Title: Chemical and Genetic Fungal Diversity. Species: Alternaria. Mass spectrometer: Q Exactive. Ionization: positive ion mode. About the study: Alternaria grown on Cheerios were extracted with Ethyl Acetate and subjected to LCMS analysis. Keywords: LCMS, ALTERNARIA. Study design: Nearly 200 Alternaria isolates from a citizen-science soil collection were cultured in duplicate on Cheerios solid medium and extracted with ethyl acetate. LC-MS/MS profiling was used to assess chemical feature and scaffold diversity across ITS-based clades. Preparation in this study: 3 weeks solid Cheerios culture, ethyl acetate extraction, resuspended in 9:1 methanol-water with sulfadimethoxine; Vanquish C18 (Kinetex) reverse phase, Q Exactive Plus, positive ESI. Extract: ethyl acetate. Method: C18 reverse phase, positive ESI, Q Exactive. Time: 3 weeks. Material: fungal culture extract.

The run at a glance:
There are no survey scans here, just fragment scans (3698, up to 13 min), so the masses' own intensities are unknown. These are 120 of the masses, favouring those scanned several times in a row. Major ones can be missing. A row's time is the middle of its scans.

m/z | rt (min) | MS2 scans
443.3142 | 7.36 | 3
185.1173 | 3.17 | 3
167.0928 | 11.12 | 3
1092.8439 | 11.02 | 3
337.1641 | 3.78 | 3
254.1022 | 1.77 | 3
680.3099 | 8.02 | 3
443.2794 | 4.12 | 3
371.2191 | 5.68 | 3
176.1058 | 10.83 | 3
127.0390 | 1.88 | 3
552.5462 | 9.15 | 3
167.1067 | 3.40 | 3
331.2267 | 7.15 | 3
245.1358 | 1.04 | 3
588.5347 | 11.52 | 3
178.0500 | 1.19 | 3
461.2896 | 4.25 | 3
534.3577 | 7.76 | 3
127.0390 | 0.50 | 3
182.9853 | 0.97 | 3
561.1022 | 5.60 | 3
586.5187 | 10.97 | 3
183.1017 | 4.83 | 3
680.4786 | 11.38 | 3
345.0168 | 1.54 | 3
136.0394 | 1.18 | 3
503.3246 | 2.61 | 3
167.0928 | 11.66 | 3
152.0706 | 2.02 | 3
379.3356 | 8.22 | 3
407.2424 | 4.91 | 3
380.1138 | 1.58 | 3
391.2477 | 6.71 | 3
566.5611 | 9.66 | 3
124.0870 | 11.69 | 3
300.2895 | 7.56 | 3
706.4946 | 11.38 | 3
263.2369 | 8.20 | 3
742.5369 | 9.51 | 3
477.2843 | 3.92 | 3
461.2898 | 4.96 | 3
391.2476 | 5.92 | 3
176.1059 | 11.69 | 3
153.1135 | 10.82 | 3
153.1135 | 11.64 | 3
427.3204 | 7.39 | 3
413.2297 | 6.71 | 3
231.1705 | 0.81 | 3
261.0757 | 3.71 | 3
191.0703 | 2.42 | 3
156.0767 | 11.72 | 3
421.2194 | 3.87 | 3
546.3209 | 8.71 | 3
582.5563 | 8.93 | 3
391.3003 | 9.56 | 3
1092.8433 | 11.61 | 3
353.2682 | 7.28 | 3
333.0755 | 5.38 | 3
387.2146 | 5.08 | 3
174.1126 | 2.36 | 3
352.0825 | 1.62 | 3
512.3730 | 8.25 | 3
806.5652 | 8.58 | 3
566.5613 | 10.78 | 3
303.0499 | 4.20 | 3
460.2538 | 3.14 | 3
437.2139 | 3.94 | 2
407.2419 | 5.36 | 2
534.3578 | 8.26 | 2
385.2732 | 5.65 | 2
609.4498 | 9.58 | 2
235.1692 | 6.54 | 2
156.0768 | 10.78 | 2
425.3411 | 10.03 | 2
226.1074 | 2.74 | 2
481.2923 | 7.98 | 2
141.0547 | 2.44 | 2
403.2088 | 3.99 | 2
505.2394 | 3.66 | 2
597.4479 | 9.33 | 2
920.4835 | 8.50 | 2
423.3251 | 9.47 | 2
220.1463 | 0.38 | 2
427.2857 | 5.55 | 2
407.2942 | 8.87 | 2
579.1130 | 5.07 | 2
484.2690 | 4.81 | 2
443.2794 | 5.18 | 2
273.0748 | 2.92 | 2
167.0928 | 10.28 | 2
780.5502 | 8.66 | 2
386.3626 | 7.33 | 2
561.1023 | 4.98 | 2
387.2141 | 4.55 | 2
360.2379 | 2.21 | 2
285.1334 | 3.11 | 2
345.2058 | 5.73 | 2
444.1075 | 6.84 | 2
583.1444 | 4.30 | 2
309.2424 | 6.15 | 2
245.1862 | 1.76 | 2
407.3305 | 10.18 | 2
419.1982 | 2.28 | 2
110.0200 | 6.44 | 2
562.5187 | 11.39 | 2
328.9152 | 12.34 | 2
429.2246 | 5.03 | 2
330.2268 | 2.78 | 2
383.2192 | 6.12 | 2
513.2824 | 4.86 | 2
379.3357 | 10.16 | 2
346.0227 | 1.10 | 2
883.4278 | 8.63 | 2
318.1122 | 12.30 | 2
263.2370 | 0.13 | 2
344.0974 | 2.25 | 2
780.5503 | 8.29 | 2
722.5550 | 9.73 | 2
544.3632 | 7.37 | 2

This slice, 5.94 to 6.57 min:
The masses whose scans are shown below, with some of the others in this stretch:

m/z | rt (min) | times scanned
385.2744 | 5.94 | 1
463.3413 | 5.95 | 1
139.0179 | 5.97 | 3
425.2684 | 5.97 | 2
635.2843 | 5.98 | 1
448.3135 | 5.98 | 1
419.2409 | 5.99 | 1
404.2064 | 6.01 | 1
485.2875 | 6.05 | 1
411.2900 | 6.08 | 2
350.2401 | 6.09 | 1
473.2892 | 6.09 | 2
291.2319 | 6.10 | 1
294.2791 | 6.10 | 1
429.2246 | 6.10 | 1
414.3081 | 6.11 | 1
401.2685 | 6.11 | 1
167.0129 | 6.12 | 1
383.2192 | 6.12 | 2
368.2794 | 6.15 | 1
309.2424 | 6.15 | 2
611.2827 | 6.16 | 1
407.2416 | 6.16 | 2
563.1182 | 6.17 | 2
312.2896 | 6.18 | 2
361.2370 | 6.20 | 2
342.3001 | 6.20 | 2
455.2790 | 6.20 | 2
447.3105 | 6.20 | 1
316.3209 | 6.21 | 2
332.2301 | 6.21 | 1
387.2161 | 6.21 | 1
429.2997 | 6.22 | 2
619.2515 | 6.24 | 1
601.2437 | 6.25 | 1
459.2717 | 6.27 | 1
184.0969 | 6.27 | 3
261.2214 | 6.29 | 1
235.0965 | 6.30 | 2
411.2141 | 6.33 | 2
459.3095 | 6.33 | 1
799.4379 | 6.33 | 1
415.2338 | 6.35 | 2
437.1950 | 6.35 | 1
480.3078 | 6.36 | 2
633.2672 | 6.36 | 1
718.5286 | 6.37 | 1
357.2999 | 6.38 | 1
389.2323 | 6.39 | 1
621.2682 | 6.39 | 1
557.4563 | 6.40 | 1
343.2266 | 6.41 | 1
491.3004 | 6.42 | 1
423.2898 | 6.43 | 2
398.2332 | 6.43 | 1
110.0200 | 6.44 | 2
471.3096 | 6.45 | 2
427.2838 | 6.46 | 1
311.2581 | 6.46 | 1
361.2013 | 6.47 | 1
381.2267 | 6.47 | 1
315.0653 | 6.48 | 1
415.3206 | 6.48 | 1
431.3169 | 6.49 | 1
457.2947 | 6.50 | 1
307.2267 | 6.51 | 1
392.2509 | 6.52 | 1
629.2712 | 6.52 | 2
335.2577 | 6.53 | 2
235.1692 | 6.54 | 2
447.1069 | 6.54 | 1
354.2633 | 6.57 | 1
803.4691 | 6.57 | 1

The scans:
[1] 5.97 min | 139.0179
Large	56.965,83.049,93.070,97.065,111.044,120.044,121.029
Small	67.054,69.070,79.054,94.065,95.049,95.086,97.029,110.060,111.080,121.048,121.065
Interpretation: Unassigned.

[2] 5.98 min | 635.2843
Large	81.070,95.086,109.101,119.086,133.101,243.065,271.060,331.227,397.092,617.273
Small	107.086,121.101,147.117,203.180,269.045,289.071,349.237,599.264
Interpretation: Neutral losses: H2O to 617.273, 2 H2O to 599.264. Formula candidates: C36H43O10+, score 0.86. The first would be C36H42O10 as [M+H]+. Assuming C36H43O10+: fragments: 271.060 C15H11O5+, 109.101 C8H13+, 95.086 C7H11+.

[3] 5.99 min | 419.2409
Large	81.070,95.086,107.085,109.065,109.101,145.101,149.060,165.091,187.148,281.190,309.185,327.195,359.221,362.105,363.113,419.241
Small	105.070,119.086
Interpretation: Small ions: 165.091 C10H13O2+, 145.101 C11H13+, 109.101 C8H13+, 109.065 C7H9O+, 81.070 C6H9+.

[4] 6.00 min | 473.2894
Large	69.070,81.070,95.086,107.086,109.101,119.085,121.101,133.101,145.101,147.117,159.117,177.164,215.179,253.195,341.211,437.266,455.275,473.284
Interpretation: Small ions: 147.117 C11H15+, 133.101 C10H13+, 109.101 C8H13+, 107.086 C8H11+, 95.086 C7H11+.

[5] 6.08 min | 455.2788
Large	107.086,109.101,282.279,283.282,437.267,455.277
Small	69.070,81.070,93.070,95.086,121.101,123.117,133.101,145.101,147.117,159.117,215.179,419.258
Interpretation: Neutral losses: 2 H2O to 419.258. Ion formula C28H39O5+; adduct and structure open. (p = 1.00)

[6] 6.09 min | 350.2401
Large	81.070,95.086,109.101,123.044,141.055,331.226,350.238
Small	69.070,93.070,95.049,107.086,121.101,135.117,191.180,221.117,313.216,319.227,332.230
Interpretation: Tentative composition C21H33O4+. The selected precursor is its M+1 isotope peak. (p = 0.62)

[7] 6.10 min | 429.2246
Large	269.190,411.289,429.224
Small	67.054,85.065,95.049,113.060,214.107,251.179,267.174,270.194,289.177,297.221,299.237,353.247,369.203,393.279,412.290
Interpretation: Ion C23H34NaO6+, likely [M+Na]+ of C23H34O6; structure open. (p = 0.97)

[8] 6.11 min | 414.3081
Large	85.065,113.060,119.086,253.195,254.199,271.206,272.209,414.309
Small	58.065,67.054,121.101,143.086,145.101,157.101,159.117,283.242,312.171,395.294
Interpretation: Small ions: 119.086 C9H11+, 113.060 C6H9O2+, 85.065 C5H9O+, 67.054 C5H7+, 58.065 C3H8N+.

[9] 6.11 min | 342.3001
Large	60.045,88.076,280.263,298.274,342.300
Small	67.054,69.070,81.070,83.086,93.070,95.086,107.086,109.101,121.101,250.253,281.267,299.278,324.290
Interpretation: Tentative composition C20H40NO3+. (p = 0.81)

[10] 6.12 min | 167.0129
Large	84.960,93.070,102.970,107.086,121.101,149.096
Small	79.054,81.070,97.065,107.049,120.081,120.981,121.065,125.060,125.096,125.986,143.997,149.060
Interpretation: Probably not a sample metabolite as such: calcium adduct ion, CaC5H7N2O2+. A better scan would help confirm this. (p = 0.84)

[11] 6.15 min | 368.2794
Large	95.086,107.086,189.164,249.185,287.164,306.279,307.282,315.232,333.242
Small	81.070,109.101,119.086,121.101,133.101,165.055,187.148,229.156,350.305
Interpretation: Ion formula C21H38NO4+; adduct and structure open. (p = 1.00)

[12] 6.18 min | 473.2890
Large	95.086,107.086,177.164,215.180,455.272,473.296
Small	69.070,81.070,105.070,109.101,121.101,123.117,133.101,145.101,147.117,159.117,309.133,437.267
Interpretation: Small ions: 109.101 C8H13+, 107.086 C8H11+, 95.086 C7H11+, 81.070 C6H9+, 69.070 C5H9+.

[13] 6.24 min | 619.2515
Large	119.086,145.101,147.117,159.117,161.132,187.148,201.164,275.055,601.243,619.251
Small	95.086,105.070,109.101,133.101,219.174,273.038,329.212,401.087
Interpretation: Small ions: 161.132 C12H17+, 159.117 C12H15+, 147.117 C11H15+, 145.101 C11H13+, 119.086 C9H11+. Formula candidates: C35H39O10+, score 0.60; C33H40NaO10+, score 0.35. The first would be C35H38O10 as [M+H]+.

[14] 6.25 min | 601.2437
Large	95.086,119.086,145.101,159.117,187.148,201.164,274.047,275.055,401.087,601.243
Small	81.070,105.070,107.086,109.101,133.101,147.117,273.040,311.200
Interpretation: Small ions: 159.117 C12H15+, 147.117 C11H15+, 145.101 C11H13+, 119.086 C9H11+, 95.086 C7H11+. Formula candidates: C35H37O9+, score 0.84. The first would be C35H36O9 as [M+H]+.

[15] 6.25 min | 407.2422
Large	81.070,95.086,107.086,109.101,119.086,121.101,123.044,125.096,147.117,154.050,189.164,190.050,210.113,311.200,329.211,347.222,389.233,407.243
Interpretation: Elutes with scan 7, and the two masses fit one molecule, C23H34O6, as [M+Na]+ there and [M+H]+ here. So this ion is probably C23H35O6+.

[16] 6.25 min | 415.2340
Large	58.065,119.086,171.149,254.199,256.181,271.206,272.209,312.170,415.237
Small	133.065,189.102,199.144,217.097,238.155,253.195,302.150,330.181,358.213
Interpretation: Assigned product ions: 312.170 C18H22N3O2+, 119.086 C9H11+, 58.065 C3H8N+. [M+H]+ of C22H30N4O4; a weak lead is Tentoxin, CC(C)CC1NC(=O)C(C)N(C)C(=O)CNC(=O)C(=Cc2ccccc2)N(C)C1=O or something close to it. (p = 0.62)

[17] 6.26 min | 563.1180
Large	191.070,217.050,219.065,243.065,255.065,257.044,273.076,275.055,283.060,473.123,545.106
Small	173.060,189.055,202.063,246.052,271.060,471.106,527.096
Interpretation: Ion C29H23O12+, likely [M+H]+ of C29H22O12; structure open. (p = 0.96)

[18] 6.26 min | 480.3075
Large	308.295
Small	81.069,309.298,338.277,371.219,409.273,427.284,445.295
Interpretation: [M+H]+ of C23H46NO7P; a weak lead is GP-NAE 18:1, CCCCCCCCC=CCCCCCCCC(=O)NCCOP(=O)(O)OCC(O)CO or something close to it. (p = 0.60) Likely class: Glycerophospholipids.

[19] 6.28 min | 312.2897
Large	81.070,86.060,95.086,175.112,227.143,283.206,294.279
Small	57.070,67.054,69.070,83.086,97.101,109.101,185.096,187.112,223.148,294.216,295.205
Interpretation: Neutral losses: H2O to 294.279. Ion C19H38NO2+, likely [M+H]+ of C19H37NO2; structure open. Some main peaks are unassigned, so the spectrum may be mixed.

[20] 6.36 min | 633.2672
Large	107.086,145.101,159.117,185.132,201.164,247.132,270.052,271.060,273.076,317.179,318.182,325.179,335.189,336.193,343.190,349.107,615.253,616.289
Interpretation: Small ions: 159.117 C12H15+, 145.101 C11H13+, 107.086 C8H11+.

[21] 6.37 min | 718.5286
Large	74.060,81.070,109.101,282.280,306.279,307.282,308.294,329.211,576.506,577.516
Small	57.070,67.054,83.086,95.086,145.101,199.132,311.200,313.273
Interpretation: Small ions: 109.101 C8H13+, 95.086 C7H11+, 83.086 C6H11+, 81.070 C6H9+, 74.060 C3H8NO+.

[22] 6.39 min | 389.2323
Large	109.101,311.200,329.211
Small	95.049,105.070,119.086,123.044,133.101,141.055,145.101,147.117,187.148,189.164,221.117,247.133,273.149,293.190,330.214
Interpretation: Fragments: 329.211 C21H29O3+, 109.101 C8H13+. Ion formula C23H33O5+; adduct and structure open. (p = 1.00) Likely class: Prenol lipids.

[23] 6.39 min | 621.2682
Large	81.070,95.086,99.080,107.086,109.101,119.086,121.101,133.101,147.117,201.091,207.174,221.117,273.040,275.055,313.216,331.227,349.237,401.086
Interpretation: Formula candidates: C35H41O10+, score 0.81. The first would be C35H40O10 as [M+H]+. Assuming C35H41O10+: assigned ions: 349.237 C21H33O4+, 331.227 C21H31O3+, 275.055 C14H11O6+, 109.101 C8H13+.

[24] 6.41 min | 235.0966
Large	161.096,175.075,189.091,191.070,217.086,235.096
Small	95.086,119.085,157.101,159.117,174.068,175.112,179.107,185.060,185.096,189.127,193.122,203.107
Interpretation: Peaks explained: 217.086 C13H13O3+, 191.070 C11H11O3+, 189.091 C12H13O2+, 175.075 C11H11O2+. Ion C13H15O4+, likely [M+H]+ of C13H14O4; structure open. (p = 0.82)

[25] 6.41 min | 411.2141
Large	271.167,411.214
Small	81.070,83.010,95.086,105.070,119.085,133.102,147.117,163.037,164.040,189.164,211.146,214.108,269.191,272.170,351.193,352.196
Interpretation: Ion C23H32NaO5+, likely [M+Na]+ of C23H32O5; structure open. (p = 0.93).
Structure candidates for C23H32O5 [M+Na]+, most likely first:
Tricycloalternarene b, CC(=O)OCC(C)=CCCC(C)C1=CCC2(C)OC3=C(CC12)C(=O)C(O)CC3 0.11
not listed 0.89

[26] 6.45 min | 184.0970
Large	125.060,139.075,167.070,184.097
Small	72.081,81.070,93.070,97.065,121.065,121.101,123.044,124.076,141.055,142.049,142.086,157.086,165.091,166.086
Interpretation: Ion C9H14NO3+, likely [M+H]+ of C9H13NO3; structure open. (p = 0.91).
Structure candidates for C9H13NO3 [M+H]+, most likely first:
3-Aipta, CC(=O)C1=C(O)C(C(C)C)NC1=O 0.15
not listed 0.85

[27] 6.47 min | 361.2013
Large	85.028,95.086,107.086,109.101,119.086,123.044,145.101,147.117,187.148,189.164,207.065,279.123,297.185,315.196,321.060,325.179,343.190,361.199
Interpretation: Ion formula C21H29O5+; adduct and structure open. (p = 0.99)

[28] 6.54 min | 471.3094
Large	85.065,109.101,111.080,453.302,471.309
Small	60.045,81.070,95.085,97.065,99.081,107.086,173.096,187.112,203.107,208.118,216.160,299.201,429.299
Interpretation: Neutral losses: C2H2O to 429.299. Small ions: 111.080 C7H11O+, 109.101 C8H13+, 85.065 C5H9O+, 81.070 C6H9+, 60.045 C2H6NO+.

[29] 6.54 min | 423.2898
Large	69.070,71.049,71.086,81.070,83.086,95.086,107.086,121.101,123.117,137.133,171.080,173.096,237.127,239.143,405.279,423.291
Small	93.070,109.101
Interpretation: Fragments: 173.096 C12H13O+, 137.133 C10H17+. Tentative composition C28H39O3+. (p = 0.81)

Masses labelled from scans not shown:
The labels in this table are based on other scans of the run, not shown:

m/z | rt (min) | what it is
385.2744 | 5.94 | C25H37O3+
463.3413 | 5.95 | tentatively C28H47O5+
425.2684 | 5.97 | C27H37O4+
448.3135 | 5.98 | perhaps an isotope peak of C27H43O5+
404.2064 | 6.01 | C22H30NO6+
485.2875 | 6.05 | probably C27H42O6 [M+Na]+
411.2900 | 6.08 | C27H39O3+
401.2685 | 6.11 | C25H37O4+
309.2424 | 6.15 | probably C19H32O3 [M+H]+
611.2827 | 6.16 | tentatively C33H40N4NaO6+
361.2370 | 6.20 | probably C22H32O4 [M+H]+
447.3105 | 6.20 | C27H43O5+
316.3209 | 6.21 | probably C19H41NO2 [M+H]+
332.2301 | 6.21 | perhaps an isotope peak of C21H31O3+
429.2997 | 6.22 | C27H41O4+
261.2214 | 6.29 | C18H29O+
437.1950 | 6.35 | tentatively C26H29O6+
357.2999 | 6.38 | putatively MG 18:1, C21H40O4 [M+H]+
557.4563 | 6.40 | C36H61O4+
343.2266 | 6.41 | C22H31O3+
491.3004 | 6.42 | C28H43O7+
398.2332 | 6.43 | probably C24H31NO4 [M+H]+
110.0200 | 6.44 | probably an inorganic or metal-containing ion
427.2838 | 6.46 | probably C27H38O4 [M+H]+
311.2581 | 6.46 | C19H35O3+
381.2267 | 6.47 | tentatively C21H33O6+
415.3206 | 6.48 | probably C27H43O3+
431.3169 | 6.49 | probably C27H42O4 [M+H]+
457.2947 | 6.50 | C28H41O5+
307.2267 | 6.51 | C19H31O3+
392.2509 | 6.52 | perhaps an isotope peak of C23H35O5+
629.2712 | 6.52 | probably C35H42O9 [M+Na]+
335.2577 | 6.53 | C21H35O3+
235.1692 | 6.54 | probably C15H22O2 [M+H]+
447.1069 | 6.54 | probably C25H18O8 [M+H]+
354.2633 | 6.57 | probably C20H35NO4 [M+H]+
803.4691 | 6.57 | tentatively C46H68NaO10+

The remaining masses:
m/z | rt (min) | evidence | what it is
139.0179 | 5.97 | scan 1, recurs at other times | unknown (perhaps background, or a peak's tail)
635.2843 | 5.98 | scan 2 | unknown
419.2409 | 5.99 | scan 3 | unknown
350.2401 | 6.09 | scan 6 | perhaps an isotope peak of C21H33O4+
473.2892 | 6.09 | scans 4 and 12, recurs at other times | unknown (perhaps background, or a peak's tail)
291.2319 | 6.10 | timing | probably [M+H-H2O]+ of the molecule that gives 309.2424 (C19H32O3)
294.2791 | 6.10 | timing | probably [M+H-H2O]+ of the molecule that gives 312.2896 (C19H37NO2)
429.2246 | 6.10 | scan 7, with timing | probably [M+Na]+ of the molecule that gives 407.2416 (C23H34O6)
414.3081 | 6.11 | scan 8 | unknown
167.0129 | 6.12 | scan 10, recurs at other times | probably a calcium adduct ion (perhaps background, or a peak's tail)
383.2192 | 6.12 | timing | probably [M+Na]+ of the molecule that gives 361.2370 (C22H32O4)
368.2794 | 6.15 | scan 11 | C21H38NO4+
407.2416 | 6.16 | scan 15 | probably C23H34O6 [M+H]+
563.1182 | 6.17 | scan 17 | probably C29H22O12 [M+H]+
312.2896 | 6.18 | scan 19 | probably C19H37NO2 [M+H]+ (the spectrum may be mixed)
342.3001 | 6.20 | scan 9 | tentatively C20H40NO3+
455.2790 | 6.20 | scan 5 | C28H39O5+
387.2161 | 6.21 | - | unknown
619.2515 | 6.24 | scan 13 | unknown
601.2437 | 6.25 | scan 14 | unknown
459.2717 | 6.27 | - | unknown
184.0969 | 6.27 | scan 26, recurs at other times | probably C9H13NO3 [M+H]+ (perhaps background, or a peak's tail)
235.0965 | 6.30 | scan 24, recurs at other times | probably C13H14O4 [M+H]+ (perhaps background, or a peak's tail)
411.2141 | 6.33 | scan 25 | probably C23H32O5 [M+Na]+
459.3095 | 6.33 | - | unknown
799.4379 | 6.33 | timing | probably [2M+Na]+ of the molecule that gives 411.2141 (C23H32O5)
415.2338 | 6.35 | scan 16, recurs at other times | tentatively Tentoxin or an isomer, C22H30N4O4 [M+H]+ (perhaps background, or a peak's tail)
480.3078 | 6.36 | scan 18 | tentatively GP-NAE 18:1 or an isomer, C23H46NO7P [M+H]+
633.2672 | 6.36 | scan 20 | unknown
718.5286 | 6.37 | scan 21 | unknown
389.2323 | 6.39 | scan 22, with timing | probably [M+H]+ of the molecule that gives 411.2141 (C23H32O5)
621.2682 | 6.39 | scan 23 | unknown
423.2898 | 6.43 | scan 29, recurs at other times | tentatively C28H39O3+ (perhaps background, or a peak's tail)
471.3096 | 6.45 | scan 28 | unknown
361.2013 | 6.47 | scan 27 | C21H29O5+
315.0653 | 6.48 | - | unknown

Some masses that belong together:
- At 6.15 min, 2 masses probably come from one molecule, C19H32O3: 309.2424 [M+H]+ and 291.2319 [M+H-H2O]+.
- At 6.16 min, 2 masses probably come from one molecule, C23H34O6: 407.2416 [M+H]+ and 429.2246 [M+Na]+.
- At 6.18 min, 2 masses probably come from one molecule, C19H37NO2: 312.2896 [M+H]+ and 294.2791 [M+H-H2O]+.
- At 6.20 min, 2 masses probably come from one molecule, C22H32O4: 361.2370 [M+H]+ and 383.2192 [M+Na]+.
- At 6.33 min, 3 masses probably come from one molecule, C23H32O5: 411.2141 [M+Na]+, 389.2323 [M+H]+ and 799.4379 [2M+Na]+.